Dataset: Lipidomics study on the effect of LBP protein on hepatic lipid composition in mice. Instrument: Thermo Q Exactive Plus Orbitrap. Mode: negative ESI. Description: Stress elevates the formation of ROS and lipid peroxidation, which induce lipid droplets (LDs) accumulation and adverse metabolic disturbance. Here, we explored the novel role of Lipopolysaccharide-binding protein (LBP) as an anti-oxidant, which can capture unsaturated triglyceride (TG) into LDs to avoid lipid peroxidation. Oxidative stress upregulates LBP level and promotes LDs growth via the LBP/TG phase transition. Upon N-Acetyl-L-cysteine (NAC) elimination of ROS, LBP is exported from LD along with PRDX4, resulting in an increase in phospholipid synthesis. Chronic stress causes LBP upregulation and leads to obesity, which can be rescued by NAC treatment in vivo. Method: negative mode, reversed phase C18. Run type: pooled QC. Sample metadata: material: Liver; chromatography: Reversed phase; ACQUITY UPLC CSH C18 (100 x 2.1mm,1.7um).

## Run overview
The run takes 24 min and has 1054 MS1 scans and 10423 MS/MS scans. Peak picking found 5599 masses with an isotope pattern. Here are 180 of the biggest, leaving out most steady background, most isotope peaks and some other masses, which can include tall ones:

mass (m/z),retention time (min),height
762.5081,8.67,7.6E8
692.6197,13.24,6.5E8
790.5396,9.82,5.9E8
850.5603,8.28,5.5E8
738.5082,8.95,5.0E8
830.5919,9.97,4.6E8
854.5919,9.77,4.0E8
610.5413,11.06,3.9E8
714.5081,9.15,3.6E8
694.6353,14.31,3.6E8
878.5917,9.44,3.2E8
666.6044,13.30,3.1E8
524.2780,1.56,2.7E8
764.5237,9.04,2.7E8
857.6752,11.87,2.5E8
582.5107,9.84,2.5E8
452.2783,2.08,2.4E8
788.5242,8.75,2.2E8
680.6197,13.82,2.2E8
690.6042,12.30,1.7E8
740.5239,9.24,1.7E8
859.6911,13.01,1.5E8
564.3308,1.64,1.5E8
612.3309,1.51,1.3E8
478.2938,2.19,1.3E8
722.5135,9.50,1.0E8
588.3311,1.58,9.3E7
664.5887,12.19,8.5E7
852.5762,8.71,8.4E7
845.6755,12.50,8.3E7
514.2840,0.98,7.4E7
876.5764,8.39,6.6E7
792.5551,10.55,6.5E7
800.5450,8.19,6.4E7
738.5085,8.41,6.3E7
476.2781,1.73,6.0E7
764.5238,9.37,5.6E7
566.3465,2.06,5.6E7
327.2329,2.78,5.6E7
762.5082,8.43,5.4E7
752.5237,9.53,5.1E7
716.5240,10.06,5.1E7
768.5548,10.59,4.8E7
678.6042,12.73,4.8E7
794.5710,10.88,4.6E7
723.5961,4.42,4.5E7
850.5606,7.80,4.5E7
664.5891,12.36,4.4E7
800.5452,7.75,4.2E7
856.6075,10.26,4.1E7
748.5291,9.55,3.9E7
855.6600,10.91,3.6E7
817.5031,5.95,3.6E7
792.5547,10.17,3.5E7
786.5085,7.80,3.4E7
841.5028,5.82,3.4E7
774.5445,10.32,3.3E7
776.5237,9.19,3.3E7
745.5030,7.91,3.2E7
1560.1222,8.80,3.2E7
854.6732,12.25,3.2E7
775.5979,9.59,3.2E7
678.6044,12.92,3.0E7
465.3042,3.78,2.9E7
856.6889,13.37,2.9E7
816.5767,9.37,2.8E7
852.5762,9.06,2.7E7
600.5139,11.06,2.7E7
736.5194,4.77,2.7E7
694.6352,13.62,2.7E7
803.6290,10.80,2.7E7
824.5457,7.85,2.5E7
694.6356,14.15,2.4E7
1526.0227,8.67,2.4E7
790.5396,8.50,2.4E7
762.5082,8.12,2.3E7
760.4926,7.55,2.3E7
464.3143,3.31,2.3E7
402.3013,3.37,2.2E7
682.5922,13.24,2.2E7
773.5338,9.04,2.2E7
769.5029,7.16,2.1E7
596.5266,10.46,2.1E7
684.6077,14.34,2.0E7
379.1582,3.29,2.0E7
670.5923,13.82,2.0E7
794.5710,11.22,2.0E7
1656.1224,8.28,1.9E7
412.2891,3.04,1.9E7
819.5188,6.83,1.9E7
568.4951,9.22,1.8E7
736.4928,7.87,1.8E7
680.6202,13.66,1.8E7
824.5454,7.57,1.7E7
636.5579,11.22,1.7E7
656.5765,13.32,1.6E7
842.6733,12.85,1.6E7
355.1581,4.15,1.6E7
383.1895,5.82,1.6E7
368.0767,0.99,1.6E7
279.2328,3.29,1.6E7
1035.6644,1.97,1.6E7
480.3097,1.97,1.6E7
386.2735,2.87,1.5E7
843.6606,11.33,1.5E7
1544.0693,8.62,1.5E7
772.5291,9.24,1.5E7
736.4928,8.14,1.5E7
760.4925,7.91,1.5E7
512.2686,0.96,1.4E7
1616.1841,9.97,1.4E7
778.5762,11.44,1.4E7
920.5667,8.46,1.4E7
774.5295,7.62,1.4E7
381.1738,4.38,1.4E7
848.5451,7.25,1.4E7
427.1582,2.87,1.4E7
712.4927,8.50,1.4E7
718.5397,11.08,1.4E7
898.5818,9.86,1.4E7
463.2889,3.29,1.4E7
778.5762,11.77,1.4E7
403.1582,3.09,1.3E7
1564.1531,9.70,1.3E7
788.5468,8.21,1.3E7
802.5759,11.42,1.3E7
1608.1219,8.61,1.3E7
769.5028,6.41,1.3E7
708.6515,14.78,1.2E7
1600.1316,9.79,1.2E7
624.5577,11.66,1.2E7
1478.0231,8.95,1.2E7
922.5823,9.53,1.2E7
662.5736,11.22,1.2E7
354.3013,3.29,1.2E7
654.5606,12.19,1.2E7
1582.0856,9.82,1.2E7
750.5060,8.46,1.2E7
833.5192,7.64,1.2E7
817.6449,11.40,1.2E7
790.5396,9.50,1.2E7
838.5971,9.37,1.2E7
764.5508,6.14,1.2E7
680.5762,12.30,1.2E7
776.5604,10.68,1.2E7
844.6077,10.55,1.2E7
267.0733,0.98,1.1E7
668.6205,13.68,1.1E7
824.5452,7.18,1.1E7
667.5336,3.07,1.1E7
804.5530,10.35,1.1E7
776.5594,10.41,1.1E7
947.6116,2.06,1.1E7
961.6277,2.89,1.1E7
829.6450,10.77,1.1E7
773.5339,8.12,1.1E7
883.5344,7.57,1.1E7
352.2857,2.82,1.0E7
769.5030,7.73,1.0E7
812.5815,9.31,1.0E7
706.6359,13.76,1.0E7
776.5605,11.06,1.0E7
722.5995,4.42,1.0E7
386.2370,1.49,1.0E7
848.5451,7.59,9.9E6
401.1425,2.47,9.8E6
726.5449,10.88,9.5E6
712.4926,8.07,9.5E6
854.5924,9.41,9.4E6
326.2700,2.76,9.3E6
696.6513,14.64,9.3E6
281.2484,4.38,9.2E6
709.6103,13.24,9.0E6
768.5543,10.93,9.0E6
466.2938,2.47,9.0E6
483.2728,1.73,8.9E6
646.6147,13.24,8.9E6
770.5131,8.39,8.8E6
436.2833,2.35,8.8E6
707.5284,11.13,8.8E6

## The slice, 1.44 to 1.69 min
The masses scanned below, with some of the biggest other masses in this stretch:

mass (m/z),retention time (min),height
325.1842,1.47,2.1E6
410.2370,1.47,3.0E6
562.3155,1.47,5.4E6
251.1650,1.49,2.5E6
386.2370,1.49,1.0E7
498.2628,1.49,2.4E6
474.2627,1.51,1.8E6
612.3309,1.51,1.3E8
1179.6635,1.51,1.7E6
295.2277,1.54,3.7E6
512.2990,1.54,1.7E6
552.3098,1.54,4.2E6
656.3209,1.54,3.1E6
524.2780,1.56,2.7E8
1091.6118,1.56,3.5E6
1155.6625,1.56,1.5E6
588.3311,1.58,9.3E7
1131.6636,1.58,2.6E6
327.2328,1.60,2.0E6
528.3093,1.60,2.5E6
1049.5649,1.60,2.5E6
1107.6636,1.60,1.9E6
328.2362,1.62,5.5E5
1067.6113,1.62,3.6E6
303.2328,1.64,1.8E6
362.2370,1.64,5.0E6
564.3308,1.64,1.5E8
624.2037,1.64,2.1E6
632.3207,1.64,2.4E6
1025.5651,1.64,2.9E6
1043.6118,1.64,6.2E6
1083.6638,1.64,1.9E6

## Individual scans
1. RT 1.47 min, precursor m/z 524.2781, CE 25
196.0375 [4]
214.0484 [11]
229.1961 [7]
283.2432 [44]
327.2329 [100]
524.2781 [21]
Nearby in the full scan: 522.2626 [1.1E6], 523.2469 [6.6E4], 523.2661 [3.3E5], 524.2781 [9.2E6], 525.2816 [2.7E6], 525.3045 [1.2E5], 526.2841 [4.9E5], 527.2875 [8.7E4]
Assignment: lysophosphatidylethanolamine; LPE 22:6; C27H44NO7P; [M-H]-.
Peaks:
214.0484: C5H13NO6P-
229.1961: C17H25-
283.2432: C21H31-
327.2329: C22H31O2-
524.2781: C27H43NO7P- precursor

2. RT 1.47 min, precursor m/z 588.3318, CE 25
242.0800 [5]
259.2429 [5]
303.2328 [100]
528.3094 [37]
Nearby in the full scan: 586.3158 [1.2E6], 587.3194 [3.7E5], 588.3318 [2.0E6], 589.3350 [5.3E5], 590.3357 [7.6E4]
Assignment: lysophosphatidylcholine; LPC 20:4; C28H50NO7P; [M+HCOO]-.
Peaks:
242.0800: C7H17NO6P-
259.2429: C19H31-
303.2328: C20H31O2-
528.3094: C27H47NO7P- (loss of C2H4O2)

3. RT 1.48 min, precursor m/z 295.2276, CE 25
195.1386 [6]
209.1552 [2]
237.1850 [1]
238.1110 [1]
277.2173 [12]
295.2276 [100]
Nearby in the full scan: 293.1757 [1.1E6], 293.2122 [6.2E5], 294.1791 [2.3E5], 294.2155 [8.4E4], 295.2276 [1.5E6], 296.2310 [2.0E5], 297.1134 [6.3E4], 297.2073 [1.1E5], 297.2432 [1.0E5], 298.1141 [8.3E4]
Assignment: Composition C18H31O3-; not identified further. Confidence 1.00. Likely class: Fatty Acyls.
Peaks:
195.1386: C12H19O2-
209.1552: C13H21O2- (loss of C5H10O)
237.1850: C15H25O2- (loss of C3H6O)
277.2173: C18H29O2- (loss of H2O)
295.2276: C18H31O3- precursor

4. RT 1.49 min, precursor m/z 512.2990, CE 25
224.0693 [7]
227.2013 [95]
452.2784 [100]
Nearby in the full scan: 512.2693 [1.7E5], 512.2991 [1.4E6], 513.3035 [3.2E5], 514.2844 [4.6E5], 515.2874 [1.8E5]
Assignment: Lipid: LPC 14:0 (C22H46NO7P, [M+HCOO]-).
Peaks:
224.0693: C7H15NO5P-
227.2013: C14H27O2-
452.2784: C21H43NO7P- (loss of C2H4O2)

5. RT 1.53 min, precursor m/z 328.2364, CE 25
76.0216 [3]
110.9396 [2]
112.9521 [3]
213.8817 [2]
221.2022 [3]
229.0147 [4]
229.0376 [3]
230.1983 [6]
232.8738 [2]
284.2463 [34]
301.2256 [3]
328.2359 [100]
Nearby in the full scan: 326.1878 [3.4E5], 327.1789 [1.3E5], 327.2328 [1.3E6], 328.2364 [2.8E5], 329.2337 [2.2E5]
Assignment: Composition C22H31O2-; not identified further. The selected precursor is its M+1 isotope peak.

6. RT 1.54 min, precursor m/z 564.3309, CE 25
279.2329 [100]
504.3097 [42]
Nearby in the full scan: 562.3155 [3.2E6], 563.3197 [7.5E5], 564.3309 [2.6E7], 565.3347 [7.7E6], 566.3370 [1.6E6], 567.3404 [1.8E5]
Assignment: C27H51NO9P-; most likely C26H50NO7P as [M+HCOO]-. No structure assigned. Confidence 1.00. Likely class: Glycerophospholipids.
Peaks:
279.2329: C18H31O2-
504.3097: C25H47NO7P- (loss of C2H4O2)

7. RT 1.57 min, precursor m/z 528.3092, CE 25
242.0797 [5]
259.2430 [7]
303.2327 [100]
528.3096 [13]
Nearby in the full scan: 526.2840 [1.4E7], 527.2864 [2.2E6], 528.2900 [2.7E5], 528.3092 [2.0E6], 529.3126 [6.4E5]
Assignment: Elutes with scan 2, whose fragments include this mass, so it may be a piece formed before the scan. From this scan alone: C27H47NO7P-; most likely C27H48NO7P as [M-H]-. No structure assigned. Confidence 0.99. Likely class: Glycerophospholipids.
Peaks:
242.0797: C7H17NO6P-
259.2430: C19H31-
303.2327: C20H31O2-
528.3096: C27H47NO7P- precursor

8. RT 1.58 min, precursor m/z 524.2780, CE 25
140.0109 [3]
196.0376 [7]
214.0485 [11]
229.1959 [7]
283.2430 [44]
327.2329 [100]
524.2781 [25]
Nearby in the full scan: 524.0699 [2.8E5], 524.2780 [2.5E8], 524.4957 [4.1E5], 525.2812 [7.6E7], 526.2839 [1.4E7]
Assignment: Lipid: LPE 22:6 (C27H44NO7P, [M-H]-).
Peaks:
196.0376: C5H11NO5P-
214.0485: C5H13NO6P-
229.1959: C17H25-
283.2430: C21H31-
327.2329: C22H31O2-
524.2781: C27H43NO7P- precursor

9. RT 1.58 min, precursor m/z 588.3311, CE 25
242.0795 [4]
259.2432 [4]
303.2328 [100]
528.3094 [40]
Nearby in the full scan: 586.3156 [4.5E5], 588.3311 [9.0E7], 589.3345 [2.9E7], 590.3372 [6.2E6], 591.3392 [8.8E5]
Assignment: Lipid: LPC 20:4 (C28H50NO7P, [M+HCOO]-). Double-bond position and branching are not determined.
Peaks:
259.2432: C19H31-
303.2328: C20H31O2-
528.3094: C27H47NO7P- (loss of C2H4O2)

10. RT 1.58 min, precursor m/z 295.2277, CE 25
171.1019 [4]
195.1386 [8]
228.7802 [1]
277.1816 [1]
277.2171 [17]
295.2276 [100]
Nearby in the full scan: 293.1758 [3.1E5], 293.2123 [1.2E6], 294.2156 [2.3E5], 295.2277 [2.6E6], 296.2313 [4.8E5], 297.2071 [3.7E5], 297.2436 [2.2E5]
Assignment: Composition C18H31O3-; not identified further. Confidence 1.00. Likely class: Fatty Acyls.
Peaks:
171.1019: C9H15O3-
195.1386: C12H19O2-
277.2171: C18H29O2- (loss of H2O)
295.2276: C18H31O3- precursor

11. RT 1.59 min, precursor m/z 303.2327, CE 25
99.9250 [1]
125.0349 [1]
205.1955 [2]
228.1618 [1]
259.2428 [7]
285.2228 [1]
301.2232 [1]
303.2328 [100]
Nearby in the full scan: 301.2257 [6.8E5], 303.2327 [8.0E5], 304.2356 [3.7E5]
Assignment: [M-H]- of FA 20:4, C20H32O2. Confidence 0.92.
Peaks:
205.1955: C15H25- (loss of C5H6O2)
259.2428: C19H31- (loss of CO2)
285.2228: C20H29O- (loss of H2O)
303.2328: C20H31O2- precursor

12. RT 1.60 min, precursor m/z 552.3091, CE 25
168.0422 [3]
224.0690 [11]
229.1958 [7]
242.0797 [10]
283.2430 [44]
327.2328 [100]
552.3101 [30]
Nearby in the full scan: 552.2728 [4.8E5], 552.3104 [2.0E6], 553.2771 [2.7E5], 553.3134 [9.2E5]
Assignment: C29H47NO7P-; most likely C29H48NO7P as [M-H]-. No structure assigned. Confidence 0.97. Likely class: Glycerophospholipids.
Peaks:
224.0690: C7H15NO5P-
229.1958: C17H25-
242.0797: C7H17NO6P-
283.2430: C21H31-
327.2328: C22H31O2-
552.3101: C29H47NO7P- precursor
Candidates for C29H48NO7P [M-H]-, with the chance of each:
CCC=CCC=CCC=CCC=CCC=CCC=CCCC(=O)OCC(O)COP(=O)(O)OCCN(C)C (in silico): 13%
not listed: 87%

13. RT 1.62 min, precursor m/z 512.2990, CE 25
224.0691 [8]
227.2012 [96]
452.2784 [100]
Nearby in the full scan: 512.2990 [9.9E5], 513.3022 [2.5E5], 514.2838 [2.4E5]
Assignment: Level 3: LPC 14:0 | C22H46NO7P | [M+HCOO]-.
Peaks:
224.0691: C7H15NO5P-
227.2012: C14H27O2-
452.2784: C21H43NO7P- (loss of C2H4O2)

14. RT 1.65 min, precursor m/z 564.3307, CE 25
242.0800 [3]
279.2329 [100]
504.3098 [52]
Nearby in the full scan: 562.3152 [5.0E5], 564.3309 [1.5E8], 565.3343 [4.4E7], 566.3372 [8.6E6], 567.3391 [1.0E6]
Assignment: C27H51NO9P-; most likely C26H50NO7P as [M+HCOO]-. No structure assigned. Confidence 1.00. Likely class: Glycerophospholipids.
Peaks:
279.2329: C18H31O2-
504.3098: C25H47NO7P- (loss of C2H4O2)

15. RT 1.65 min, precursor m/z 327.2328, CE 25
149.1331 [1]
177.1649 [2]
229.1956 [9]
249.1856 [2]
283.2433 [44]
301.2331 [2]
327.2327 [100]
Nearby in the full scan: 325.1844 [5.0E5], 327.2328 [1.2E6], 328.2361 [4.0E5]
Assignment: Elutes with scan 1, which has this ion among its fragments, so it may be a piece broken off in the ion source. From this scan alone: Composition C22H31O2-; not identified further. Confidence 1.00. Likely class: Fatty Acyls.
Peaks:
177.1649: C13H21-
229.1956: C17H25- (loss of C5H6O2)
249.1856: C16H25O2- (loss of C6H6)
283.2433: C21H31- (loss of CO2)
327.2327: C22H31O2- precursor

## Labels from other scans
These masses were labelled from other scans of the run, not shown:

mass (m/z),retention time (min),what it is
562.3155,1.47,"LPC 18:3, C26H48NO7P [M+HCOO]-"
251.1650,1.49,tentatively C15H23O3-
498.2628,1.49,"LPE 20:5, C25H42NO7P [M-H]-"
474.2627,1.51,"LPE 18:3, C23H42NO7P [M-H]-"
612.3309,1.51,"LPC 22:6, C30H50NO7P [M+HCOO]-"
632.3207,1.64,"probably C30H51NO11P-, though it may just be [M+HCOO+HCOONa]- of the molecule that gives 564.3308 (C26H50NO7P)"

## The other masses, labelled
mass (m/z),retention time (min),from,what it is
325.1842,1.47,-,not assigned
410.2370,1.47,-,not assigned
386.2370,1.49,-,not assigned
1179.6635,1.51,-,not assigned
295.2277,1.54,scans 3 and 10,C18H31O3-
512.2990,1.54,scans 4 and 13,"LPC 14:0, C22H46NO7P [M+HCOO]-"
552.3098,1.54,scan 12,probably C29H48NO7P [M-H]-
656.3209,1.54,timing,probably [M+HCOO+HCOONa]- of the molecule that gives 588.3311 (LPC 20:4)
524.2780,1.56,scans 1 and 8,"LPE 22:6, C27H44NO7P [M-H]-"
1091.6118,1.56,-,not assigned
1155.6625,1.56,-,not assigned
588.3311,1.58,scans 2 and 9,"LPC 20:4, C28H50NO7P [M+HCOO]-"
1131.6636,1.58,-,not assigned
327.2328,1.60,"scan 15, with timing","C22H31O2-, probably an in-source fragment of the molecule that gives 524.2780 (LPE 22:6)"
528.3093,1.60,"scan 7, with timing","C27H47NO7P-, probably an in-source fragment of the molecule that gives 588.3311 (LPC 20:4)"
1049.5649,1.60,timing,probably [2M-H]- of the molecule that gives 524.2780 (LPE 22:6)
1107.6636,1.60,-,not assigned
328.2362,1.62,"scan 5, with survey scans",probably an isotope peak of 327.2328
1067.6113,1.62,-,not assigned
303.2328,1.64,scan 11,"FA 20:4, C20H32O2 [M-H]-"
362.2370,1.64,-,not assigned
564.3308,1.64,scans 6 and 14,probably C26H50NO7P [M+HCOO]-
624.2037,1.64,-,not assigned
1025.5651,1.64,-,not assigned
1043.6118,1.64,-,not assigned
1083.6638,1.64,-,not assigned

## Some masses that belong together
- At 1.56 min, 3 masses probably come from one molecule, LPE 22:6 (C27H44NO7P): 524.2780 [M-H]-, 1049.5649 [2M-H]- and 327.2328 fragment.
- At 1.58 min, 3 masses probably come from one molecule, LPC 20:4 (C28H50NO7P): 588.3311 [M+HCOO]-, 656.3209 [M+HCOO+HCOONa]- and 528.3093 fragment.